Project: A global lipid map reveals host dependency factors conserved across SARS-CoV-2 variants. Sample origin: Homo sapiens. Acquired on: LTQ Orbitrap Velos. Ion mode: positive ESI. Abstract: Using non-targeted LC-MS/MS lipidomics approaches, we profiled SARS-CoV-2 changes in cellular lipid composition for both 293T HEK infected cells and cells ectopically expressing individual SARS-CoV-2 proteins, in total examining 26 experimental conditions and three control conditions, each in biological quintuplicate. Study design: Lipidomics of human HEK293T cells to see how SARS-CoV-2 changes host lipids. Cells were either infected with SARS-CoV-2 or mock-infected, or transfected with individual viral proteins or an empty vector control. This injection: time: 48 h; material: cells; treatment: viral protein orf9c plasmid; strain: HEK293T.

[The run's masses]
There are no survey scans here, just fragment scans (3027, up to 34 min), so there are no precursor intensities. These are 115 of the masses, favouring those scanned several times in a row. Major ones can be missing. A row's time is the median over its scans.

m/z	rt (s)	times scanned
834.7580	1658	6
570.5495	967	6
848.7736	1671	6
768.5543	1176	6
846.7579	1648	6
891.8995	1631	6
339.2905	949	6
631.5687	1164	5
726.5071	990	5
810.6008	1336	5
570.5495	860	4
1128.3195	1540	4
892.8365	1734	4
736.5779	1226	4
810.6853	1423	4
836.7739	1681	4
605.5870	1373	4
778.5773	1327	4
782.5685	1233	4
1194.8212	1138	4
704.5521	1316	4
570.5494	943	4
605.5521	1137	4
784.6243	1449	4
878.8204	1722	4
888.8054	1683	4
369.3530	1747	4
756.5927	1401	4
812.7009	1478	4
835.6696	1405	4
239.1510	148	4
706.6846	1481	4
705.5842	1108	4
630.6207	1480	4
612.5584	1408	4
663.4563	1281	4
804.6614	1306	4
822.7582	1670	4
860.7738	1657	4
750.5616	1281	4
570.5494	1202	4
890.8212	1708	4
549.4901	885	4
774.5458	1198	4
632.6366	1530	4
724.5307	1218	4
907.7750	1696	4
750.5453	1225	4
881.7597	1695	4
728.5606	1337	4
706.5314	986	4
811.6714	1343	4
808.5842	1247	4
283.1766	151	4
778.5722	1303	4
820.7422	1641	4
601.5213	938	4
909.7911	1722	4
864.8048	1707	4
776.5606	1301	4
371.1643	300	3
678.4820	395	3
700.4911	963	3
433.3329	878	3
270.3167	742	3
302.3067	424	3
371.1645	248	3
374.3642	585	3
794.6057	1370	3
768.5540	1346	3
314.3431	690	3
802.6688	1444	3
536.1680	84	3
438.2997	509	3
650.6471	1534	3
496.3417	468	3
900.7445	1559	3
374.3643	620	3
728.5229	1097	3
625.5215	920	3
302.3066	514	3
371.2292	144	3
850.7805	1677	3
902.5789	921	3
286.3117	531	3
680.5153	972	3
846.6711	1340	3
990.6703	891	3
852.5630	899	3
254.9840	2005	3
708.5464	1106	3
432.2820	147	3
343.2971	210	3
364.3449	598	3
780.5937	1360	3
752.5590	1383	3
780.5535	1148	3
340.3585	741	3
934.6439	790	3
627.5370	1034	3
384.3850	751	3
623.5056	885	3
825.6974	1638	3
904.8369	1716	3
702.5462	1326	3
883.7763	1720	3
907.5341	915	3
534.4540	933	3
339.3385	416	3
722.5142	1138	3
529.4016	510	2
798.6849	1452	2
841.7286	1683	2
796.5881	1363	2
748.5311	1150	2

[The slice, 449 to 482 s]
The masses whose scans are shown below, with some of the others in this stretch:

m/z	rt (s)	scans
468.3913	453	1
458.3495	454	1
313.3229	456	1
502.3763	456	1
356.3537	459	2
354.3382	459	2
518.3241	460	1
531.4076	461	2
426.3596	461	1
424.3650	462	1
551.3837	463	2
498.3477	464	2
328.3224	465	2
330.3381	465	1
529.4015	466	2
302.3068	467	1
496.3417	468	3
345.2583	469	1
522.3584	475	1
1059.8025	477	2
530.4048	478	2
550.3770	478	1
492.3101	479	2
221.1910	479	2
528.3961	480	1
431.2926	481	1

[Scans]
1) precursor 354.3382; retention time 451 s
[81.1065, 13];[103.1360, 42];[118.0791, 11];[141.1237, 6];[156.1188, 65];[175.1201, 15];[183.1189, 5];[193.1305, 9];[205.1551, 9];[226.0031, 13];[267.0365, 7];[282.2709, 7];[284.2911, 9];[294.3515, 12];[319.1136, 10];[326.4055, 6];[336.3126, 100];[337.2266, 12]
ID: Best ion formula, uncertain: C22H44NO2+. A better scan would help confirm this. Some main peaks are unassigned, so the spectrum may be mixed.

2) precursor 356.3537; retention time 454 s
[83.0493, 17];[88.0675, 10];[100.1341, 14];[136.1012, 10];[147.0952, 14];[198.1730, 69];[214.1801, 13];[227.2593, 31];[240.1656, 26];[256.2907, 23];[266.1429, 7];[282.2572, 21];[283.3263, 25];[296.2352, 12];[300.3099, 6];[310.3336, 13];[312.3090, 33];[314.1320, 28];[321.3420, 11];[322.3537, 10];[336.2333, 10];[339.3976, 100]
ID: Best ion formula, uncertain: C22H46NO2+. Some main peaks are unassigned, so the spectrum may be mixed.

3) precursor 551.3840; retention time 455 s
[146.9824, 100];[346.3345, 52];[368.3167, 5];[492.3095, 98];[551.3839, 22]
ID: Best ion formula, uncertain: C32H52N2NaO4+. This ion alone may not settle the call.
Assigned peaks:
- m/z 551.3839 precursor
- m/z 492.3095 C29H43NNaO4+ loss of C3H9N
- m/z 368.3167 C22H42NO3+ loss of C10H10NNaO
- m/z 346.3345 C23H42N2+•

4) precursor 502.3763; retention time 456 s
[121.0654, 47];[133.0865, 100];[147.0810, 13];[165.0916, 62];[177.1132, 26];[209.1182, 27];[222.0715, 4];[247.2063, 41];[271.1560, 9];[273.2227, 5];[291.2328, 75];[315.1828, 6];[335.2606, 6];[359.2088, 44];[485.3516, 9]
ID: [M+NH4]+ of C27H48O7; a weak lead is CCCCCCCCCc1ccc(OCCOCCOCCOCCOCCOCCO)cc1 or something close to it. Likely class: Benzene and substituted derivatives.
Assigned peaks:
- m/z 359.2088 C18H31O7+ loss of C9H21N
- m/z 273.2227 C19H29O+
- m/z 271.1560 C14H23O5+
- m/z 247.2063 C17H27O+
- m/z 209.1182 C12H17O3+
- m/z 165.0916 C10H13O2+
- m/z 147.0810 C10H11O+
- m/z 121.0654 C8H9O+
Ranked candidates for C27H48O7 [M+NH4]+:
- CCCCCCCCCc1ccc(OCCOCCOCCOCCOCCOCCO)cc1: 37%
- CCCCCCC(C)(C)c1ccc(OCCOCCOCCOCCOCCOCCO)cc1: 29%
- CCC(C)CCC(CC)c1ccc(OCCOCCOCCOCCOCCOCCO)cc1: 4%
- none of these: 30%

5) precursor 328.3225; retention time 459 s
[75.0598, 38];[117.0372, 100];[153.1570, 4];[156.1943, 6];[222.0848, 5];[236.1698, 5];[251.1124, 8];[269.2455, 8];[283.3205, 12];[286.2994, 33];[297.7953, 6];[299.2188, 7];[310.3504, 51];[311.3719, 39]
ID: Best ion formula, uncertain: C20H42NO2+. Some main peaks are unassigned, so the spectrum may be mixed.

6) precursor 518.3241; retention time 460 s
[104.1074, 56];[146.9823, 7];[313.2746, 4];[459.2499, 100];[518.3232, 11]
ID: Likely the lipid LPC 16:0 (C24H50NO7P, [M+Na]+).
Assigned peaks:
- m/z 518.3232 precursor
- m/z 459.2499 C21H41NaO7P+ loss of C3H9N
- m/z 313.2746 C19H37O3+
- m/z 146.9823 C2H5NaO4P+
- m/z 104.1074 C5H14NO+

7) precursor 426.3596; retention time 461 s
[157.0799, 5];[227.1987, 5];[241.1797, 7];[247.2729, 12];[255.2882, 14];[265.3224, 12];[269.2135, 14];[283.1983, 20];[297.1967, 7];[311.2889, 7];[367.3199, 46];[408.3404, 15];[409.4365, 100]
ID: Best ion formula, uncertain: C25H48NO4+. A better scan would help confirm this. Some main peaks are unassigned, so the spectrum may be mixed.

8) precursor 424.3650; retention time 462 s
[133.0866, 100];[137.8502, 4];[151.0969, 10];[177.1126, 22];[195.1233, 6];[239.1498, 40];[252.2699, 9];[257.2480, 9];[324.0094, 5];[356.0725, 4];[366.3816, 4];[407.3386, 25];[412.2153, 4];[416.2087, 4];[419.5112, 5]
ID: [M+NH4]+ of C22H46O6; a weak lead is Laureth-5, CCCCCCCCCCCCOCCOCCOCCOCCOCCO or something close to it. Likely class: Organooxygen compounds.
Assigned peaks:
- m/z 407.3386 C22H47O6+ loss of NH3
- m/z 239.1498 C10H23O6+ loss of C12H27N
- m/z 195.1233 C8H19O5+
- m/z 151.0969 C6H15O4+

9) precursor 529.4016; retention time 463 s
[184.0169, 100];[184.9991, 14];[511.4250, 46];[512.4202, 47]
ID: Best ion formula, uncertain: C32H53N2O4+. A better scan would help confirm this. Some main peaks are unassigned, so the spectrum may be mixed.

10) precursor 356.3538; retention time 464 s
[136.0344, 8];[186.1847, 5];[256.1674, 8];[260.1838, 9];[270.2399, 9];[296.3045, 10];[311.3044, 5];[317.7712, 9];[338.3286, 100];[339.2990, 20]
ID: The ion is C22H46NO2+. Some main peaks are unassigned, so the spectrum may be mixed.

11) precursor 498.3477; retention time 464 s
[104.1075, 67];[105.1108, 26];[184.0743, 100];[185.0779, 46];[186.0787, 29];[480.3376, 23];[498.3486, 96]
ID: Best ion formula, uncertain: C24H51NO7P+. What was isolated is the M+2 isotope of that ion.

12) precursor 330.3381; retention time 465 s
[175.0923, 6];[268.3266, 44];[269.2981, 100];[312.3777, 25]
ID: Best ion formula, uncertain: C20H44NO2+. A better scan would help confirm this. Some main peaks are unassigned, so the spectrum may be mixed.

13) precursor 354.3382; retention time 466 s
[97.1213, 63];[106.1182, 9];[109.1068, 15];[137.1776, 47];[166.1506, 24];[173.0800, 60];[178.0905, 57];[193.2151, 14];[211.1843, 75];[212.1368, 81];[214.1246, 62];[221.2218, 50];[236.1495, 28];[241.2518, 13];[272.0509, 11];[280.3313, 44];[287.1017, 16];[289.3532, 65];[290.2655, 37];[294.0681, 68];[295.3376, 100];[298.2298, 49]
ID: The ion is C22H44NO2+. Some main peaks are unassigned, so the spectrum may be mixed.

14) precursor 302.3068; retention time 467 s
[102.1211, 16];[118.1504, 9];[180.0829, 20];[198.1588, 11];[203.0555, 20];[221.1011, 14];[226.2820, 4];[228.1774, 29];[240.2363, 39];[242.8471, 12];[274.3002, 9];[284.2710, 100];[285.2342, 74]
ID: The ion is C18H40NO2+. Some main peaks are unassigned, so the spectrum may be mixed.

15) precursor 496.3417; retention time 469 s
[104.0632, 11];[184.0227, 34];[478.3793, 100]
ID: The ion is C24H51NO7P+. A better scan would help confirm this. Some main peaks are unassigned, so the spectrum may be mixed.

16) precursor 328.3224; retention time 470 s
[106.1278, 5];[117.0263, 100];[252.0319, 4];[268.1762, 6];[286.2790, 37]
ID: Best ion formula, uncertain: C20H42NO2+. Some main peaks are unassigned, so the spectrum may be mixed.

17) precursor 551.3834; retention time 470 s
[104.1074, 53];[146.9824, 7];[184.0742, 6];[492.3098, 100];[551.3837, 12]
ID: Best ion formula, uncertain: C32H52N2NaO4+. This ion alone may not settle the call.
Assigned peaks:
- m/z 551.3837 precursor
- m/z 492.3098 C29H43NNaO4+ loss of C3H9N
- m/z 104.1074 C5H14NO+

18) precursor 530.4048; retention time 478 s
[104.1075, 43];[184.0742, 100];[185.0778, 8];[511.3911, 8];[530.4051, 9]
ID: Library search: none. Ranked ion formulas (unconfirmed): C27H57NNaO7+, score 0.66. If right, neutral C27H57NO7, [M+Na]+. Fragments with one fitting formula: 104.1075 C5H14NO+.

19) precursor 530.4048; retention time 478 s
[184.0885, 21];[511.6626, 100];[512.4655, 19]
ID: Best ion formula, uncertain: C32H53N2O4+. What was isolated is the M+1 isotope of that ion.

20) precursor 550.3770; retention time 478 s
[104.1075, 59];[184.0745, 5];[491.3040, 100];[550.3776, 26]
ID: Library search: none. Formula: undetermined. Precursor loses C3H9N to 491.3040. Fragments with one fitting formula: 104.1075 C5H14NO+.

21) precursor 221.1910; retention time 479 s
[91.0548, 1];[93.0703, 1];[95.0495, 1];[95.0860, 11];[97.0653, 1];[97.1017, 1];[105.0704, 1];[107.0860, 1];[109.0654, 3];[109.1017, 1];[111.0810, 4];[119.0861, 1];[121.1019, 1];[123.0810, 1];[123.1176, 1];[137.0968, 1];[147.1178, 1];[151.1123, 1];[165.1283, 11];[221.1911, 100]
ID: Ion C15H25O+, likely [M+H]+ of C15H24O; structure open.
Assigned peaks:
- m/z 221.1911 precursor
- m/z 165.1283 C11H17O+ loss of C4H8
- m/z 151.1123 C10H15O+ loss of C5H10
- m/z 147.1178 C11H15+ loss of C4H10O
- m/z 137.0968 C9H13O+ loss of C6H12
- m/z 123.1176 C9H15+ loss of C6H10O
- m/z 123.0810 C8H11O+ loss of C7H14
- m/z 121.1019 C9H13+ loss of C6H12O
- m/z 119.0861 C9H11+ loss of C6H14O
- m/z 111.0810 C7H11O+ loss of C8H14
- m/z 109.1017 C8H13+ loss of C7H12O
- m/z 109.0654 C7H9O+ loss of C8H16
- m/z 107.0860 C8H11+ loss of C7H14O
- m/z 105.0704 C8H9+ loss of C7H16O
- m/z 97.1017 C7H13+ loss of C8H12O
- m/z 97.0653 C6H9O+ loss of C9H16
- m/z 95.0860 C7H11+ loss of C8H14O
- m/z 95.0495 C6H7O+ loss of C9H18
- m/z 93.0703 C7H9+ loss of C8H16O
- m/z 91.0548 C7H7+ loss of C8H18O

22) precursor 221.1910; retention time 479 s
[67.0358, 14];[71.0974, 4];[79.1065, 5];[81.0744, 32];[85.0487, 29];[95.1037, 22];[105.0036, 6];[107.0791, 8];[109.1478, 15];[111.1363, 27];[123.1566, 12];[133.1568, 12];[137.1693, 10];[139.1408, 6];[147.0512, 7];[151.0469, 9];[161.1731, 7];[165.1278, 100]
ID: Best ion formula, uncertain: C15H25O+. Some main peaks are unassigned, so the spectrum may be mixed.

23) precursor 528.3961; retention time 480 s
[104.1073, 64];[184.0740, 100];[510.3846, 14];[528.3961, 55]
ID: Formula only (level 4): ion C26H60NO5P2+; adduct uncertain.
Assigned peaks:
- m/z 528.3961 precursor
- m/z 510.3846 C26H58NO4P2+ loss of H2O
- m/z 104.1073 C5H14NO+

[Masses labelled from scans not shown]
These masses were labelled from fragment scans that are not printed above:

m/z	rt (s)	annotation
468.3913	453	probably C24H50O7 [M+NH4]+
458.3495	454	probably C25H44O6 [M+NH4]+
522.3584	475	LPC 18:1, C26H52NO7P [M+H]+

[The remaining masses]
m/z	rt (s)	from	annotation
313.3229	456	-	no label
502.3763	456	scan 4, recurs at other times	tentatively CCCCCCCCCc1ccc(OCCOCCOCCOCCOCCOCCO)cc1 or an isomer, C27H48O7 [M+NH4]+, usually a lab contaminant (perhaps background, or a peak's tail)
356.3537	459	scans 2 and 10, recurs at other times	tentatively C22H46NO2+ (the spectrum may be mixed) (perhaps background, or a peak's tail)
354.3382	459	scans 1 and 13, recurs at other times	tentatively C22H44NO2+ (the spectrum may be mixed) (perhaps background, or a peak's tail)
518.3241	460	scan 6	likely LPC 16:0, C24H50NO7P [M+Na]+
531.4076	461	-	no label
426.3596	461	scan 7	tentatively C25H48NO4+ (the spectrum may be mixed)
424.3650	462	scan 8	tentatively Laureth-5 or an isomer, C22H46O6 [M+NH4]+, usually a lab contaminant
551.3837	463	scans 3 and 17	tentatively C32H52N2NaO4+
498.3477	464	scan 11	perhaps an isotope peak of C24H51NO7P+
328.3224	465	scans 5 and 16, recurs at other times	tentatively C20H42NO2+ (the spectrum may be mixed) (perhaps background, or a peak's tail)
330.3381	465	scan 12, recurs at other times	tentatively C20H44NO2+ (the spectrum may be mixed) (perhaps background, or a peak's tail)
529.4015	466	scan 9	tentatively C32H53N2O4+ (the spectrum may be mixed)
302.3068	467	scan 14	probably C18H40NO2+ (the spectrum may be mixed)
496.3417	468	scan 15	probably C24H51NO7P+ (the spectrum may be mixed)
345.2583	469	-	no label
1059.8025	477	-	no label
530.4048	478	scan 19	perhaps an isotope peak of C32H53N2O4+
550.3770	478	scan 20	no label
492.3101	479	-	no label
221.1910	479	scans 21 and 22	probably C15H24O [M+H]+
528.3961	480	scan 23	C26H60NO5P2+
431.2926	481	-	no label